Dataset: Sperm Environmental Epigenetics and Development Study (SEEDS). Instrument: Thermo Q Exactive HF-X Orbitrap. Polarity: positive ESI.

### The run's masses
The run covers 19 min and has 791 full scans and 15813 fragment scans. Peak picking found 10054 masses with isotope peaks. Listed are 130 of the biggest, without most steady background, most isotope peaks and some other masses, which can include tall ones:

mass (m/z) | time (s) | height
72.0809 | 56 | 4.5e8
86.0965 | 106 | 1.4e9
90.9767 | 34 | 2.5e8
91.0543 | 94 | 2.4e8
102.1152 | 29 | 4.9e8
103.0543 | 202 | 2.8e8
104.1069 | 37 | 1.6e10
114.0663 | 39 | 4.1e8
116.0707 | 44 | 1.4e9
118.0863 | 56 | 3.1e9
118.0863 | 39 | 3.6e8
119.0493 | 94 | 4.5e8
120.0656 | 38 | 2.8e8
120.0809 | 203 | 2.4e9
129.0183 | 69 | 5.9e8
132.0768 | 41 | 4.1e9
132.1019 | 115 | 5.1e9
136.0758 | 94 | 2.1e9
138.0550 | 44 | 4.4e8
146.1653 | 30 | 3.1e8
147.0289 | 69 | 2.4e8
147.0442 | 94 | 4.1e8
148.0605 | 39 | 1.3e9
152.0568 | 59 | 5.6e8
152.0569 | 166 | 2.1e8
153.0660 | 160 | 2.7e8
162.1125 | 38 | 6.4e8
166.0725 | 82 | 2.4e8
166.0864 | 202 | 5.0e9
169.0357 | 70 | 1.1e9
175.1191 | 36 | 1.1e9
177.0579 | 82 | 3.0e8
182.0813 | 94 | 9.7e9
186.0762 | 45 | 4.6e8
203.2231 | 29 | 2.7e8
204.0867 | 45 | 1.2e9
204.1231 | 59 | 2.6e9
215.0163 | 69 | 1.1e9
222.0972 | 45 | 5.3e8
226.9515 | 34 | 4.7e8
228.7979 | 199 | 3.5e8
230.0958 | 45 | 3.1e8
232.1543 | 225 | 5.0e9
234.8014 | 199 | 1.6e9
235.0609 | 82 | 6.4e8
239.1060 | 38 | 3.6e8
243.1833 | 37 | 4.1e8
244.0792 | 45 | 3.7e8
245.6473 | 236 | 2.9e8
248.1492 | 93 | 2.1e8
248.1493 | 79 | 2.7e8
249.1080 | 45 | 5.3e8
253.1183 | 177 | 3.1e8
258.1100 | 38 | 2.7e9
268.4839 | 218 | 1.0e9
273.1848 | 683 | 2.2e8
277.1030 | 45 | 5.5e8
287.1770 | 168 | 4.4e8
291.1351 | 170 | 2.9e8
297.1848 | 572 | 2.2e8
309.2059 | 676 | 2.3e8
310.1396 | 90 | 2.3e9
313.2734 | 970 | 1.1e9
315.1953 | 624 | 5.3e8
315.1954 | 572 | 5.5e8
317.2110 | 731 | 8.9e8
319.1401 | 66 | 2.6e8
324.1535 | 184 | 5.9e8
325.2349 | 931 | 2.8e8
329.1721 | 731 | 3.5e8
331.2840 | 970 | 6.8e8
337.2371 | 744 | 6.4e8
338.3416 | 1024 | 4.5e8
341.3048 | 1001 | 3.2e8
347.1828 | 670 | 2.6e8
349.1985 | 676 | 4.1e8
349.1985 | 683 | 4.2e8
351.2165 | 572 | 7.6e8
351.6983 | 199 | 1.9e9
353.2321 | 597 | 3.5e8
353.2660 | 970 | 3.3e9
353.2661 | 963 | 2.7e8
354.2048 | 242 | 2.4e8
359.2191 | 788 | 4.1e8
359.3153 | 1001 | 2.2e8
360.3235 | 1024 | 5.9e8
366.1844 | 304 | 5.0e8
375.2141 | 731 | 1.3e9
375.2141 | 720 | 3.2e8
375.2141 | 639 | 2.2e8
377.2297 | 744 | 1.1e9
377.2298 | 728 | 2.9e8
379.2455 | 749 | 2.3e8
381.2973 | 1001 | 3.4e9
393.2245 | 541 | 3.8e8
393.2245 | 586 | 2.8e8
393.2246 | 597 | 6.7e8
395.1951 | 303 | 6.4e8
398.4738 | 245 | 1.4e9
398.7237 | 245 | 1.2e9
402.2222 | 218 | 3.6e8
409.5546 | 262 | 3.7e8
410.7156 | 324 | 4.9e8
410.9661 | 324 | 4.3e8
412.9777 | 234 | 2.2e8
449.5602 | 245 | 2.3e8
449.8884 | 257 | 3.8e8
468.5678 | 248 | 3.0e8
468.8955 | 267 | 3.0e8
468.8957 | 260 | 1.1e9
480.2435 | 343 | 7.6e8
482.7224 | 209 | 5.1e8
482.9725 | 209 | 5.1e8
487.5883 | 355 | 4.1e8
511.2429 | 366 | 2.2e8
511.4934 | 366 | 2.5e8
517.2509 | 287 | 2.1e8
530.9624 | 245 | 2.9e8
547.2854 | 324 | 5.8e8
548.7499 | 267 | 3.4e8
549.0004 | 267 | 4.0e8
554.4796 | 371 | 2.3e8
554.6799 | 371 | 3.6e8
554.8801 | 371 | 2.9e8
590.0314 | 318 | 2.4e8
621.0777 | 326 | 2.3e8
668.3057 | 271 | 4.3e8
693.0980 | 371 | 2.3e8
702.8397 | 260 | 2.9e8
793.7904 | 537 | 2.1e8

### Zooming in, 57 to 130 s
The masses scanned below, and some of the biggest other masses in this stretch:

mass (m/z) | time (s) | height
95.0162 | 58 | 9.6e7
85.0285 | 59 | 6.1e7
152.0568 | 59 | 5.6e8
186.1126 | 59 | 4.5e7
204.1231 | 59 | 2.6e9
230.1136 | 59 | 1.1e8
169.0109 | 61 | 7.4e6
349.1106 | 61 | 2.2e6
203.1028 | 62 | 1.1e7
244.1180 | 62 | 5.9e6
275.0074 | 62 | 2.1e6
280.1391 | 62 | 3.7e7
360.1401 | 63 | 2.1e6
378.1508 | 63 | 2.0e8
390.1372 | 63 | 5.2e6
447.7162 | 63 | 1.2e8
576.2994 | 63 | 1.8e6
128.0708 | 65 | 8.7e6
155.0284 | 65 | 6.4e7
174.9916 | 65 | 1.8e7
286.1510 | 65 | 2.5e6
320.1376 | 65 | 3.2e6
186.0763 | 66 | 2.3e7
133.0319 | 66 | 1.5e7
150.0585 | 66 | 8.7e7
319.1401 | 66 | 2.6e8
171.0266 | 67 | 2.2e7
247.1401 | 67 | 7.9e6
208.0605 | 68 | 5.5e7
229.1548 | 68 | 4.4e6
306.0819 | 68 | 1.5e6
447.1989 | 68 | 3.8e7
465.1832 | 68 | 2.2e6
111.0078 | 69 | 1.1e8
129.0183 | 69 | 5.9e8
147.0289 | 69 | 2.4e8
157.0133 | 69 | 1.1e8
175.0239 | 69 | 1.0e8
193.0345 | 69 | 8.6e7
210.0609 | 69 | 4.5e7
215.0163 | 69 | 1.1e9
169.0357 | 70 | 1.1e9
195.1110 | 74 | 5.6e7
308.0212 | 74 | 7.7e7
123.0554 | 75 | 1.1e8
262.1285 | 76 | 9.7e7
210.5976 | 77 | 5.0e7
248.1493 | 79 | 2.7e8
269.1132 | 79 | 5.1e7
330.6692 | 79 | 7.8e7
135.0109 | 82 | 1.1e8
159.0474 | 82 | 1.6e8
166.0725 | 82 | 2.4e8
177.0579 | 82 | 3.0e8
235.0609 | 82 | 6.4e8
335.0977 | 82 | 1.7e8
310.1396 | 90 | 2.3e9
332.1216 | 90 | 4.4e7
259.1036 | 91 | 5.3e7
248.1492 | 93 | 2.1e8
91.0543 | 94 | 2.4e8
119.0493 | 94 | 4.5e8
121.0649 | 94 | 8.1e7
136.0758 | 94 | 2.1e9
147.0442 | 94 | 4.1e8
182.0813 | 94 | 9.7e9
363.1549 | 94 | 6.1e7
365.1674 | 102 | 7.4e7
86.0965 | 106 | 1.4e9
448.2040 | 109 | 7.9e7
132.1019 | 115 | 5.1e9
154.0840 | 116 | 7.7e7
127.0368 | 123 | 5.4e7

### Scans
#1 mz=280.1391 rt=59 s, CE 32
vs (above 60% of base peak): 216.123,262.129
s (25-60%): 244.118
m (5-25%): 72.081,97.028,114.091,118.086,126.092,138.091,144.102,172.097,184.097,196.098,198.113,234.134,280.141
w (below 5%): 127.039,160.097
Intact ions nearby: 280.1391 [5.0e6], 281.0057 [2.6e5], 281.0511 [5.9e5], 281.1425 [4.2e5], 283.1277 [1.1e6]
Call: Tentatively CC(C)C(NC(C=O)C(O)C(O)C(O)CO)C(=O)O or a related isomer (C11H21NO7, [M+H]+). Estimated probability 0.68.
Possible structures for C11H21NO7 [M+H]+ (probability):
  CC(C)C(NC(C=O)C(O)C(O)C(O)CO)C(=O)O: 43%
  N-(1-deoxy-fructopyranos-1-yl)-valine betaine, CC(C)C(NCC1(O)OCC(O)C(O)C1O)C(=O)O: 7%
  CC(C)C(N)C(=O)OCC1(O)OC(CO)C(O)C1O: 5%
  not listed: 45%
Annotated peaks:
  280.141 C11H22NO7+ (precursor)
  262.129 C11H20NO6+ loss of H2O
  244.118 C11H18NO5+ loss of 2 H2O
  234.134 C10H20NO5+ loss of CH2O2
  216.123 C10H18NO4+ loss of CH2O2 + H2O
  198.113 C10H16NO3+
  196.098 C10H14NO3+
  184.097 C9H14NO3+
  172.097 C8H14NO3+
  160.097 C7H14NO3+
  144.102 C7H14NO2+
  138.091 C8H12NO+
  127.039 C6H7O3+
  126.092 C7H12NO+
  118.086 C5H12NO2+
  114.091 C6H12NO+
  97.028 C5H5O2+
  72.081 C4H10N+

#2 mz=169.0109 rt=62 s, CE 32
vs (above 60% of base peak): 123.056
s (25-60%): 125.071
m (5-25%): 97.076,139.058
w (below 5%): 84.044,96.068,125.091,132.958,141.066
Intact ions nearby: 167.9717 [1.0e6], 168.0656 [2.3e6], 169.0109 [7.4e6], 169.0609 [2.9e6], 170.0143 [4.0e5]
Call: Composition C5H6NaO5+; not identified further. Another ion of the same compound would help confirm this. Much of the strong signal is not assigned to this ion.

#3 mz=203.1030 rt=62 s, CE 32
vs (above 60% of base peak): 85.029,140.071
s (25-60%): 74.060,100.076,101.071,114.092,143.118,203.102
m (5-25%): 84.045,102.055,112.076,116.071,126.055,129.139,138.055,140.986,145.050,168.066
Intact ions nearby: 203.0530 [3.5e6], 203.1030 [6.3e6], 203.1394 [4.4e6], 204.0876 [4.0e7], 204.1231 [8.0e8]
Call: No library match. Formula: undetermined. By mass alone: 145.050 C6H9O4+, 143.118 C7H15N2O+, 140.071 C7H10NO2+, 126.055 C6H8NO2+, 116.071 C5H10NO2+, 114.092 C6H12NO+, 112.076 C6H10NO+, 102.055 C4H8NO2+, 101.071 C4H9N2O+, 100.076 C5H10NO+, 85.029 C4H5O2+, 84.045 C4H6NO+, 74.060 C3H8NO+. The spectrum may be mixed.

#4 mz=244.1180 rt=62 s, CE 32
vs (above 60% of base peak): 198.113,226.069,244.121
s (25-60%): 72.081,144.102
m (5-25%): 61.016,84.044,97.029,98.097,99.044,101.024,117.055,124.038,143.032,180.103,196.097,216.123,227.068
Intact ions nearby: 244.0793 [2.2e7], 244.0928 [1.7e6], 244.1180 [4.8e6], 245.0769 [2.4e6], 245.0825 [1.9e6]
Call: Appears at about the same time as scan 1, and the two masses fit one molecule, C11H21NO7, as [M+H]+ there and [M+H-2H2O]+ here. That would make the ion C11H18NO5+.
Annotated peaks:
  244.121 C11H18NO5+ (precursor)
  216.123 C10H18NO4+ loss of CO
  198.113 C10H16NO3+ loss of CH2O2
  196.097 C10H14NO3+ loss of CH4O2
  180.103 C10H14NO2+ loss of CH2O2 + H2O
  144.102 C7H14NO2+
  117.055 C5H9O3+
  101.024 C4H5O3+
  99.044 C5H7O2+
  98.097 C6H12N+
  97.029 C5H5O2+
  84.044 C4H6NO+
  72.081 C4H10N+

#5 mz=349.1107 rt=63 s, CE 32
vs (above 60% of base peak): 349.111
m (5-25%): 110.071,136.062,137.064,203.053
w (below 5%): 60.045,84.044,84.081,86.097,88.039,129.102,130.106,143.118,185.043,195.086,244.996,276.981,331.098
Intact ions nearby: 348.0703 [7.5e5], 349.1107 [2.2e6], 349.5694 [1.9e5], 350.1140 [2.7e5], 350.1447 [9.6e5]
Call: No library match. Formula: undetermined. Losses from the precursor: C6H10O4 to 203.053. By mass alone: 143.118 C7H15N2O+, 136.062 C5H6N5+, 129.102 C6H13N2O+, 110.071 C5H8N3+, 88.039 C3H6NO2+, 86.097 C5H12N+, 84.081 C5H10N+, 84.044 C4H6NO+, 60.045 C2H6NO+.

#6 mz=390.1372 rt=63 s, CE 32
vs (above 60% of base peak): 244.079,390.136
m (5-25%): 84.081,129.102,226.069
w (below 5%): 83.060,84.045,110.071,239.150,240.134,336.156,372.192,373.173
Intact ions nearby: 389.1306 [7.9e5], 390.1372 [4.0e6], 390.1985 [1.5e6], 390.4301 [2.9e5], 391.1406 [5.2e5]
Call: Ion C14H25NNaO10+, likely [M+Na]+ of C14H25NO10; structure open. Estimated probability 0.99. Likely class: Organooxygen compounds.
Possible structures for C14H25NO10 [M+Na]+ (probability):
  CC(=O)NC1C(O)OC(CO)C(O)C1OC1OC(C)C(O)C(O)C1O: 24%
  CC(=O)NC1C(OC2OC(C)C(O)C(O)C2O)OC(CO)C(O)C1O: 11%
  alpha-Fucp-(1->4)-GlcpNAc, CC(=O)NC1C(O)OC(CO)C(OC2OC(C)C(O)C(O)C2O)C1O: 3%
  not listed: 62%
Annotated peaks:
  390.136 C14H25NNaO10+ (precursor)
  244.079 C8H15NNaO6+
  226.069 C8H13NNaO5+
  84.081 C5H10N+
  84.045 C4H6NO+

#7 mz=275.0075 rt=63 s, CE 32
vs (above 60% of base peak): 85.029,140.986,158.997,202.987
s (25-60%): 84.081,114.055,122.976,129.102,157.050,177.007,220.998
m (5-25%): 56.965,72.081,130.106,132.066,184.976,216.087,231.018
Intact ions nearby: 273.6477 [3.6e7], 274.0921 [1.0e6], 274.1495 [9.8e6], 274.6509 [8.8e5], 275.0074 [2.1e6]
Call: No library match. Formula: undetermined. By mass alone: 85.029 C4H5O2+, 72.081 C4H10N+. The spectrum may be mixed.

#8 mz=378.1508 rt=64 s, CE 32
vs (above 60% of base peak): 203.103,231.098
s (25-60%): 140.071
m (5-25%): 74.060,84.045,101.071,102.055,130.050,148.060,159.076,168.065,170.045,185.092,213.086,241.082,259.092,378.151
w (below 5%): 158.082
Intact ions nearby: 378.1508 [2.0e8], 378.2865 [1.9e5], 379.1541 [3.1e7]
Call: Tentatively Thr-Glu-Glu, CC(O)C(N)C(=O)NC(CCC(=O)O)C(=O)NC(CCC(=O)O)C(=O)O or a related isomer (C14H23N3O9, [M+H]+). Estimated probability 0.52.
Possible structures for C14H23N3O9 [M+H]+ (probability):
  Thr-Glu-Glu, CC(O)C(N)C(=O)NC(CCC(=O)O)C(=O)NC(CCC(=O)O)C(=O)O: 35%
  not listed: 65%
Annotated peaks:
  378.151 C14H24N3O9+ (precursor)
  259.092 C10H15N2O6+
  241.082 C10H13N2O5+
  231.098 C9H15N2O5+
  213.086 C9H13N2O4+
  203.103 C8H15N2O4+
  185.092 C8H13N2O3+
  170.045 C7H8NO4+
  168.065 C8H10NO3+
  159.076 C6H11N2O3+
  158.082 C7H12NO3+
  148.060 C5H10NO4+
  140.071 C7H10NO2+
  130.050 C5H8NO3+
  102.055 C4H8NO2+
  101.071 C4H9N2O+
  84.045 C4H6NO+
  74.060 C3H8NO+

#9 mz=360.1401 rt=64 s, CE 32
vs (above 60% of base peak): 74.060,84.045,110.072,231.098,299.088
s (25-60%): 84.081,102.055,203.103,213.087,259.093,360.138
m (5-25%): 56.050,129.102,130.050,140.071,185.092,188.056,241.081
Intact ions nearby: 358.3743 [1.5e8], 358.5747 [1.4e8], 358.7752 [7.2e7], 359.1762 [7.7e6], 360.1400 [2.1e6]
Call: Appears at about the same time as scan 8, and the two masses fit one molecule, C14H23N3O9, as [M+H]+ there and [M+H-H2O]+ here. That would make the ion C14H22N3O8+.
Annotated peaks:
  360.138 C14H22N3O8+ (precursor)
  299.088 C12H15N2O7+ loss of C2H7NO
  259.093 C10H15N2O6+
  241.081 C10H13N2O5+
  231.098 C9H15N2O5+
  213.087 C9H13N2O4+
  203.103 C8H15N2O4+
  188.056 C7H10NO5+
  185.092 C8H13N2O3+
  140.071 C7H10NO2+
  130.050 C5H8NO3+
  129.102 C6H13N2O+
  110.072 C5H8N3+
  102.055 C4H8NO2+
  84.081 C5H10N+
  84.045 C4H6NO+
  74.060 C3H8NO+
  56.050 C3H6N+

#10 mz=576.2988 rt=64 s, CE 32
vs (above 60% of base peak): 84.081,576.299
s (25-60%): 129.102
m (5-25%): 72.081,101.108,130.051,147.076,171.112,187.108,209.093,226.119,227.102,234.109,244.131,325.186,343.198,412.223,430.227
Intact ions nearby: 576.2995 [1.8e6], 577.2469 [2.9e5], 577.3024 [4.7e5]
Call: Ion C23H42N7O10+, likely [M+H]+ of C23H41N7O10; structure open. Estimated probability 1.00. Likely class: Carboxylic acids and derivatives.
Annotated peaks:
  576.299 C23H42N7O10+ (precursor)
  244.131 C11H14N7+
  234.109 C8H16N3O5+
  227.102 C10H15N2O4+
  226.119 C10H16N3O3+
  209.093 C10H13N2O3+
  187.108 C8H15N2O3+
  171.112 C8H15N2O2+
  147.076 C5H11N2O3+
  130.051 C5H8NO3+
  129.102 C6H13N2O+
  101.108 C5H13N2+
  84.081 C5H10N+
  72.081 C4H10N+

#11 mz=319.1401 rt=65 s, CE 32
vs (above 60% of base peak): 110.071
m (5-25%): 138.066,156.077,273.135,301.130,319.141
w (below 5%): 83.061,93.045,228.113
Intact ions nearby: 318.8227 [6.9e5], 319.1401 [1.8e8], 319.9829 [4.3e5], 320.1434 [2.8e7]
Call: Tentatively histidyltyrosine, NC(Cc1cnc[nH]1)C(=O)NC(Cc1ccc(O)cc1)C(=O)O or a related isomer (C15H18N4O4, [M+H]+). Estimated probability 0.52. Likely class: Carboxylic acids and derivatives.
Possible structures for C15H18N4O4 [M+H]+ (probability):
  histidyltyrosine, NC(Cc1cnc[nH]1)C(=O)NC(Cc1ccc(O)cc1)C(=O)O: 35%
  not listed: 65%
Annotated peaks:
  319.141 C15H19N4O4+ (precursor)
  301.130 C15H17N4O3+ loss of H2O
  273.135 C14H17N4O2+ loss of CH2O2
  156.077 C6H10N3O2+
  138.066 C6H8N3O+
  110.071 C5H8N3+

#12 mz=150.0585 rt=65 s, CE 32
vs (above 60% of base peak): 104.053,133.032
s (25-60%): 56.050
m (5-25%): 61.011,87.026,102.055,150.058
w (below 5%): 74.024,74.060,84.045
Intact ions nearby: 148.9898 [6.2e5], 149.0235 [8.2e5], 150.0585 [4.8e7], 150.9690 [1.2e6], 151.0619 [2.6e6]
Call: [M+H]+ of Methionine (C5H11NO2S); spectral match. CSCCC(N)C(=O)O. Compound class: Carboxylic acids and derivatives.
Annotated peaks:
  150.058 C5H12NO2S+ (precursor)
  133.032 C5H9O2S+ loss of NH3
  104.053 C4H10NS+ loss of CH2O2
  102.055 C4H8NO2+ loss of CH4S
  87.026 C4H7S+ loss of CH5NO2
  84.045 C4H6NO+
  74.060 C3H8NO+ loss of C2H4OS
  74.024 C2H4NO2+ loss of C3H8S
  61.011 C2H5S+ loss of C3H7NO2
  56.050 C3H6N+ loss of C2H6O2S

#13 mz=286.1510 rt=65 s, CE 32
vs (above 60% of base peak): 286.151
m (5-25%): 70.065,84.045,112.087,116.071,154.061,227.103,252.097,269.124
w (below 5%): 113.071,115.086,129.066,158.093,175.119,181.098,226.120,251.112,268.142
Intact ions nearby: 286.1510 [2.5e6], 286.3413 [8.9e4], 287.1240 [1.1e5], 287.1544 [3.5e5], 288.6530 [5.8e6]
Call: Ion C11H20N5O4+, likely [M+H]+ of C11H19N5O4; structure open. Estimated probability 0.85. Likely class: Carboxylic acids and derivatives.
Possible structures for C11H19N5O4 [M+H]+ (probability):
  NC(N)=NCCCC(NC(=O)C1CCC(=O)N1)C(=O)O: 17%
  not listed: 83%
Annotated peaks:
  286.151 C11H20N5O4+ (precursor)
  269.124 C11H17N4O4+ loss of NH3
  227.103 C10H15N2O4+ loss of CH5N3
  226.120 C10H16N3O3+ loss of CH4N2O
  181.098 C9H13N2O2+
  175.119 C6H15N4O2+
  158.093 C6H12N3O2+
  154.061 C6H8N3O2+
  129.066 C5H9N2O2+
  116.071 C5H10NO2+
  115.086 C5H11N2O+
  113.071 C5H9N2O+
  112.087 C5H10N3+
  84.045 C4H6NO+
  70.065 C4H8N+

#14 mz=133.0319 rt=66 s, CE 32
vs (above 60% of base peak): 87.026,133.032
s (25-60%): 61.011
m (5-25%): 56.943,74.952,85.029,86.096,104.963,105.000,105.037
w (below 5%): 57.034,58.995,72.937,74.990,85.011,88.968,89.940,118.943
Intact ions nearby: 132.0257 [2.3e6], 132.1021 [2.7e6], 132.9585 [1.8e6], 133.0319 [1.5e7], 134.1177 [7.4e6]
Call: Composition C5H9O2S+; not identified further. Estimated probability 1.00.
Annotated peaks:
  133.032 C5H9O2S+ (precursor)
  105.037 C4H9OS+ loss of CO
  105.000 C3H5O2S+ loss of C2H4
  87.026 C4H7S+ loss of CH2O2
  85.029 C4H5O2+ loss of CH4S
  85.011 C4H5S+ loss of CH4O2
  61.011 C2H5S+ loss of C3H4O2
  58.995 C2H3S+ loss of C3H6O2

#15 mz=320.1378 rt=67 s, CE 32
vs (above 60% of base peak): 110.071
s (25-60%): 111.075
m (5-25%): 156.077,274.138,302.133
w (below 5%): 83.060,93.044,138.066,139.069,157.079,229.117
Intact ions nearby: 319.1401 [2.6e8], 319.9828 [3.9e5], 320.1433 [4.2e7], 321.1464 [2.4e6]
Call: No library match. Formula: undetermined. By mass alone: 156.077 C6H10N3O2+, 110.071 C5H8N3+. The spectrum may be mixed.

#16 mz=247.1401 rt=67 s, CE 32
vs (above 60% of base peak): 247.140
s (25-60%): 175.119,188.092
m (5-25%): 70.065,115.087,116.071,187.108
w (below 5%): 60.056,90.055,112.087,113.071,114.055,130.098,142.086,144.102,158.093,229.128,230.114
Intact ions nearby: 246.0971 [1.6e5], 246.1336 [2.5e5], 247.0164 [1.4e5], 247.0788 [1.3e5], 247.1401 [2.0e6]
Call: Level 3: related to the [M+H]+ ion of a known compound, CCC(=O)NC(CCCN=C(N)N)C(=O)O, with +O (+15.9949 Da). So [M+H]+ of C9H18N4O4. Likely change: an extra oxygen (hydroxylated or oxidized form).
Annotated peaks:
  247.140 C9H19N4O4+ (precursor)
  230.114 C9H16N3O4+ loss of NH3
  188.092 C8H14NO4+ loss of CH5N3
  187.108 C8H15N2O3+ loss of CH4N2O
  175.119 C6H15N4O2+ loss of C3H4O2
  158.093 C6H12N3O2+ loss of C3H7NO2
  144.102 C7H14NO2+
  142.086 C7H12NO2+
  130.098 C5H12N3O+
  116.071 C5H10NO2+
  115.087 C5H11N2O+
  113.071 C5H9N2O+
  112.087 C5H10N3+
  90.055 C3H8NO2+
  70.065 C4H8N+

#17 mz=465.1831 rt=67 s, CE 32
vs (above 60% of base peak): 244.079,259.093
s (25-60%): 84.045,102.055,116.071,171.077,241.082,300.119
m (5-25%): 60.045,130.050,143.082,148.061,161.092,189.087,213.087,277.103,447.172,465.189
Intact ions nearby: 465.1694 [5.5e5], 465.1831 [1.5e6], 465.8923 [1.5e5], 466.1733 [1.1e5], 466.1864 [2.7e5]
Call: Ion C17H29N4O11+, likely [M+H]+ of C17H28N4O11; structure open. Estimated probability 0.99. Likely class: Polypeptides.
Possible structures for C17H28N4O11 [M+H]+ (probability):
  CC(O)C(NC(=O)C(N)CO)C(=O)NC(CCC(=O)O)C(=O)NC(CCC(=O)O)C(=O)O (in silico): 18%
  not listed: 82%
Annotated peaks:
  465.189 C17H29N4O11+ (precursor)
  447.172 C17H27N4O10+ loss of H2O
  300.119 C12H18N3O6+
  277.103 C10H17N2O7+
  259.093 C10H15N2O6+
  241.082 C10H13N2O5+
  213.087 C9H13N2O4+
  189.087 C7H13N2O4+
  171.077 C7H11N2O3+
  161.092 C6H13N2O3+
  148.061 C5H10NO4+
  143.082 C6H11N2O2+
  130.050 C5H8NO3+
  116.071 C5H10NO2+
  102.055 C4H8NO2+
  84.045 C4H6NO+
  60.045 C2H6NO+

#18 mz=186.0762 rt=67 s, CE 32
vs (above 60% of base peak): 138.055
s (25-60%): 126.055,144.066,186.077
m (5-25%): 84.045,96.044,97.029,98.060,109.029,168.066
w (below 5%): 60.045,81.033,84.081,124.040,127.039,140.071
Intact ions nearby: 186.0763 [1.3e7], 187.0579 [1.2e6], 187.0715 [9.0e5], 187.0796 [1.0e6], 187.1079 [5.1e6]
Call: Composition C8H12NO4+; not identified further. Estimated probability 1.00. Likely class: Organooxygen compounds. Possibly formed in the source.
Annotated peaks:
  186.077 C8H12NO4+ (precursor)
  168.066 C8H10NO3+ loss of H2O
  144.066 C6H10NO3+ loss of C2H2O
  140.071 C7H10NO2+ loss of CH2O2
  138.055 C7H8NO2+ loss of CH4O2
  127.039 C6H7O3+ loss of C2H5NO
  126.055 C6H8NO2+ loss of C2H4O2
  109.029 C6H5O2+ loss of C2H7NO2
  98.060 C5H8NO+ loss of C3H4O3
  97.029 C5H5O2+ loss of C3H7NO2
  96.044 C5H6NO+ loss of C3H6O3
  84.045 C4H6NO+

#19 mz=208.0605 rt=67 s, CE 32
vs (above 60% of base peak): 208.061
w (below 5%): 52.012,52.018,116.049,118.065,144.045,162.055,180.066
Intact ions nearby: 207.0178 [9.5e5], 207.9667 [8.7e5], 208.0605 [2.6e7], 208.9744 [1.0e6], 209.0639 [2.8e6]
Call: Ion C10H10NO4+, likely [M+H]+ of C10H9NO4; structure open. Estimated probability 0.75.
Possible structures for C10H9NO4 [M+H]+ (probability):
  5-(3-carboxyprop-1-enyl)pyridine-2-carboxylic acid, O=C(O)CC=Cc1ccc(C(=O)O)nc1: 34%
  not listed: 66%
Annotated peaks:
  208.061 C10H10NO4+ (precursor)
  180.066 C9H10NO3+ loss of CO
  162.055 C9H8NO2+ loss of CH2O2
  144.045 C9H6NO+ loss of CH2O2 + H2O
  118.065 C8H8N+ loss of C2H2O4
  116.049 C8H6N+ loss of C2H4O4
  52.018 C3H2N+

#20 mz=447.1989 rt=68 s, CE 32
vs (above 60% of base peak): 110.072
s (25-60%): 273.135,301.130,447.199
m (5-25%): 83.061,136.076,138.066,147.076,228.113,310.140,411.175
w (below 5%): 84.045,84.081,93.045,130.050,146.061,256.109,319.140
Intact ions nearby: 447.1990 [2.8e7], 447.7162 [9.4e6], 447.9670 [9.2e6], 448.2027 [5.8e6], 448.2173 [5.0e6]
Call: [M+H]+ of C20H26N6O6; probably NC(=O)CCC(NC(=O)C(Cc1ccc(O)cc1)NC(=O)C(N)Cc1cnc[nH]1)C(=O)O or a near isomer. Estimated probability 0.74. Likely class: Polypeptides.
Annotated peaks:
  447.199 C20H27N6O6+ (precursor)
  310.140 C14H20N3O5+
  301.130 C15H17N4O3+
  273.135 C14H17N4O2+
  228.113 C13H14N3O+
  147.076 C5H11N2O3+
  138.066 C6H8N3O+
  136.076 C8H10NO+
  130.050 C5H8NO3+
  110.072 C5H8N3+
  83.061 C4H7N2+

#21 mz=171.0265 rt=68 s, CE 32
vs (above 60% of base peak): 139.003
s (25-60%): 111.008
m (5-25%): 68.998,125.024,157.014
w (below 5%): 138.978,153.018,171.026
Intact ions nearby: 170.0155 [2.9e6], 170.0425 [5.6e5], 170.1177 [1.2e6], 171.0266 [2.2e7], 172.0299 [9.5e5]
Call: Tentative composition C5H8NaO5+. Another ion of the same compound would help confirm this. Much of the strong signal is not assigned to this ion.

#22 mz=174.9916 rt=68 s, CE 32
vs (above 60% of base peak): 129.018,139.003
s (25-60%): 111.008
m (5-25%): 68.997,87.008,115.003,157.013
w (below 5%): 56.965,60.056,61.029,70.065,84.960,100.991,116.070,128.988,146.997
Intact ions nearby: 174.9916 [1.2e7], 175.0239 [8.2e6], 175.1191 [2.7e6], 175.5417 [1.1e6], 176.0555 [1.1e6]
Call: Likely calcium adduct ion: CaC4H7O5+. This scan alone may not settle the call. Estimated probability 0.90. The spectrum may be mixed.

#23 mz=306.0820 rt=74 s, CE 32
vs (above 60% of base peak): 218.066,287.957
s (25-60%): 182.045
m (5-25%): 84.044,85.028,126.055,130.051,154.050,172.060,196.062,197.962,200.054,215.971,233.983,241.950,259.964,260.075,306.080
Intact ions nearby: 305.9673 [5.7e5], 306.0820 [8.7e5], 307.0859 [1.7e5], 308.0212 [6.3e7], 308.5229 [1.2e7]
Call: Tentative composition C11H16NO9+.

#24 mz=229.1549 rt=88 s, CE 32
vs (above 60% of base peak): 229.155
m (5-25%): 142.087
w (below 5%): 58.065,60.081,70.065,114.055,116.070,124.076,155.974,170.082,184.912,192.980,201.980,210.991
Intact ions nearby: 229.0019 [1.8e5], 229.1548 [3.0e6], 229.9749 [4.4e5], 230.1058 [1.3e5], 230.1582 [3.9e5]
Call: [M]+ of C11H21N2O3; best candidate, uncertain: Tmap, CC(C(=O)N1CCCC1C(=O)[O-])[N+](C)(C)C. Estimated probability 0.70.
Possible structures for C11H20N2O3 [M]+ (probability):
  Tmap, CC(C(=O)N1CCCC1C(=O)[O-])[N+](C)(C)C: 70%
  not listed: 30%
Annotated peaks:
  229.155 C11H21N2O3+ (precursor)
  170.082 C8H12NO3+ loss of C3H9N
  142.087 C7H12NO2+ loss of C4H9NO
  124.076 C7H10NO+
  116.070 C5H10NO2+
  114.055 C5H8NO2+
  70.065 C4H8N+
  60.081 C3H10N+
  58.065 C3H8N+

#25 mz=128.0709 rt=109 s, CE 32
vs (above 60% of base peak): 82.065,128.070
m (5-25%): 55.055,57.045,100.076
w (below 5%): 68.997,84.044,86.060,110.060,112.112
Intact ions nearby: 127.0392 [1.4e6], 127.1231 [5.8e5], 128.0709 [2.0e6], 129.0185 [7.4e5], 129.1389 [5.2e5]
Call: Composition C6H10NO2+; not identified further. Estimated probability 1.00.
Annotated peaks:
  128.070 C6H10NO2+ (precursor)
  100.076 C5H10NO+ loss of CO
  82.065 C5H8N+ loss of CH2O2
  55.055 C4H7+ loss of C2H3NO2

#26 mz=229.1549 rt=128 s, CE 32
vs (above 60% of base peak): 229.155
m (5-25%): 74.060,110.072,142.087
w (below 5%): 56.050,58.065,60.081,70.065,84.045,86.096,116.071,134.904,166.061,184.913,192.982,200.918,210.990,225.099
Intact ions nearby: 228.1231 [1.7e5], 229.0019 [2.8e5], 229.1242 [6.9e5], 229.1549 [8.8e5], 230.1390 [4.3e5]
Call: Tentative composition C11H21N2O3+. This scan alone may not settle the call. Estimated probability 0.82. The spectrum may be mixed.
Annotated peaks:
  229.155 C11H21N2O3+ (precursor)
  142.087 C7H12NO2+ loss of C4H9NO
  116.071 C5H10NO2+
  86.096 C5H12N+
  84.045 C4H6NO+
  74.060 C3H8NO+
  70.065 C4H8N+
  60.081 C3H10N+
  58.065 C3H8N+
  56.050 C3H6N+

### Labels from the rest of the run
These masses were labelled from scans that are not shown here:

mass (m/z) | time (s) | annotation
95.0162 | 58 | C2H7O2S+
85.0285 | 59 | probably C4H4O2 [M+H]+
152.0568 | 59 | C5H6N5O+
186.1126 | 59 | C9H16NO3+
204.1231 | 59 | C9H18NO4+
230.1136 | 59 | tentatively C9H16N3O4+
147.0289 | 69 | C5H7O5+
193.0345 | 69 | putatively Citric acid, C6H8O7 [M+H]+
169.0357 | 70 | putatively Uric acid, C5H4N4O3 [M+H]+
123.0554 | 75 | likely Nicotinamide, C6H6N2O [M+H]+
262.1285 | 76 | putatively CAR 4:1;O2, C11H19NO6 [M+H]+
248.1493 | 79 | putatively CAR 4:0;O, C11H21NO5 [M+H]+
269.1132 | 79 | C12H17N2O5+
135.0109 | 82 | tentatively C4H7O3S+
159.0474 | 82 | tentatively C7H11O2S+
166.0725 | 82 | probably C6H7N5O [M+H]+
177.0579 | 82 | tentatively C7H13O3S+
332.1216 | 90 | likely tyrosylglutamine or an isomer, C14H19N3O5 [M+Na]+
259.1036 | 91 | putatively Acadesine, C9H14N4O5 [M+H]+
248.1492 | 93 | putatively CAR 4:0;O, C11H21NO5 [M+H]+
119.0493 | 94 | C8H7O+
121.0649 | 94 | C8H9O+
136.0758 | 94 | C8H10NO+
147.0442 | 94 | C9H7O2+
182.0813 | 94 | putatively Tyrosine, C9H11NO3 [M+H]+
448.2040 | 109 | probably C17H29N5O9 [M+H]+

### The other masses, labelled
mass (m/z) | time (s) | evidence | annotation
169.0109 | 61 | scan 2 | probably C5H6NaO5+ (the spectrum may be mixed)
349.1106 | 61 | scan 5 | not assigned
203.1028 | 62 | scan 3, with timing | probably an in-source fragment of the molecule that gives 378.1508 (tentatively Thr-Glu-Glu or an isomer)
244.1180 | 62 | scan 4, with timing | probably [M+H-2H2O]+ of the molecule that gives 280.1391 (tentatively CC(C)C(NC(C=O)C(O)C(O)C(O)CO)C(=O)O or an isomer)
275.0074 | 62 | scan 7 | not assigned
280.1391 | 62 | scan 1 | tentatively CC(C)C(NC(C=O)C(O)C(O)C(O)CO)C(=O)O or an isomer, C11H21NO7 [M+H]+
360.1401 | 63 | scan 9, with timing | probably [M+H-H2O]+ of the molecule that gives 378.1508 (tentatively Thr-Glu-Glu or an isomer)
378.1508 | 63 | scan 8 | tentatively Thr-Glu-Glu or an isomer, C14H23N3O9 [M+H]+
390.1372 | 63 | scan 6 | probably C14H25NO10 [M+Na]+
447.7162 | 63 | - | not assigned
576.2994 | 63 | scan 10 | probably C23H41N7O10 [M+H]+
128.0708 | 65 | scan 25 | C6H10NO2+
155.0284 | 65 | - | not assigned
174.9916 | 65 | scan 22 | probably a calcium adduct ion
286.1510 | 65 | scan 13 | probably C11H19N5O4 [M+H]+
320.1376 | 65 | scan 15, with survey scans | probably an isotope peak of 319.1401
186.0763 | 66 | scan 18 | C8H12NO4+
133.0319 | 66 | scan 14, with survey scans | probably an isotope peak of 131.0341, and not the ion that its scan alone suggests
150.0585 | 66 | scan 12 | putatively Methionine, C5H11NO2S [M+H]+
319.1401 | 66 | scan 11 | tentatively histidyltyrosine or an isomer, C15H18N4O4 [M+H]+
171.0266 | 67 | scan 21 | tentatively C5H8NaO5+ (the spectrum may be mixed)
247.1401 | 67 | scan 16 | probably C9H18N4O4 [M+H]+
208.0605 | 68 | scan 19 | probably C10H9NO4 [M+H]+
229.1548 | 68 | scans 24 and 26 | tentatively Tmap, C11H21N2O3 [M]+
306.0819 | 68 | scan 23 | tentatively C11H16NO9+
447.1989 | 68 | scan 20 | likely NC(=O)CCC(NC(=O)C(Cc1ccc(O)cc1)NC(=O)C(N)Cc1cnc[nH]1)C(=O)O or an isomer, C20H26N6O6 [M+H]+
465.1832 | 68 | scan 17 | probably C17H28N4O11 [M+H]+
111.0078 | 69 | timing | probably [M+H-2H2O]+ of the molecule that gives 147.0289 (C5H6O5)
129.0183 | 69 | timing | probably [M+H-H2O]+ of the molecule that gives 147.0289 (C5H6O5)
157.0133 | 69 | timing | probably [M+H-2H2O]+ of the molecule that gives 193.0345 (putatively Citric acid)
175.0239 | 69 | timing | probably [M+H-H2O]+ of the molecule that gives 193.0345 (putatively Citric acid)
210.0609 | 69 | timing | probably [M+NH4]+ of the molecule that gives 193.0345 (putatively Citric acid)
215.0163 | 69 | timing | probably [M+Na]+ of the molecule that gives 193.0345 (putatively Citric acid)
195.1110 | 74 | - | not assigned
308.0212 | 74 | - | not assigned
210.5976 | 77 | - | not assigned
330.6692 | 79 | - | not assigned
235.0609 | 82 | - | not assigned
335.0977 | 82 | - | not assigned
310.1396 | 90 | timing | probably [M+H]+ of the molecule that gives 332.1216 (likely tyrosylglutamine or an isomer)
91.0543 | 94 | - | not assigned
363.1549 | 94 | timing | probably [2M+H]+ of the molecule that gives 182.0813 (putatively Tyrosine)
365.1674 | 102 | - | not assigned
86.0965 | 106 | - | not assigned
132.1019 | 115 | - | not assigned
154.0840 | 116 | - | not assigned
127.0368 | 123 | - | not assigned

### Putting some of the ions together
- At 62 s, 2 masses probably come from one molecule, tentatively CC(C)C(NC(C=O)C(O)C(O)C(O)CO)C(=O)O or an isomer (C11H21NO7): 280.1391 [M+H]+ and 244.1180 [M+H-2H2O]+.
- At 63 s, 3 masses probably come from one molecule, tentatively Thr-Glu-Glu or an isomer (C14H23N3O9): 378.1508 [M+H]+, 360.1401 [M+H-H2O]+ and 203.1028 fragment.
- At 69 s, 5 masses probably come from one molecule, putatively Citric acid (C6H8O7): 193.0345 [M+H]+, 215.0163 [M+Na]+, 210.0609 [M+NH4]+, 175.0239 [M+H-H2O]+ and 157.0133 [M+H-2H2O]+.
- At 69 s, 3 masses probably come from one molecule, C5H6O5: 147.0289 [M+H]+, 129.0183 [M+H-H2O]+ and 111.0078 [M+H-2H2O]+.
- At 90 s, 2 masses probably come from one molecule, likely tyrosylglutamine or an isomer (C14H19N3O5): 332.1216 [M+Na]+ and 310.1396 [M+H]+.
- At 94 s, 2 masses probably come from one molecule, putatively Tyrosine (C9H11NO3): 182.0813 [M+H]+ and 363.1549 [2M+H]+.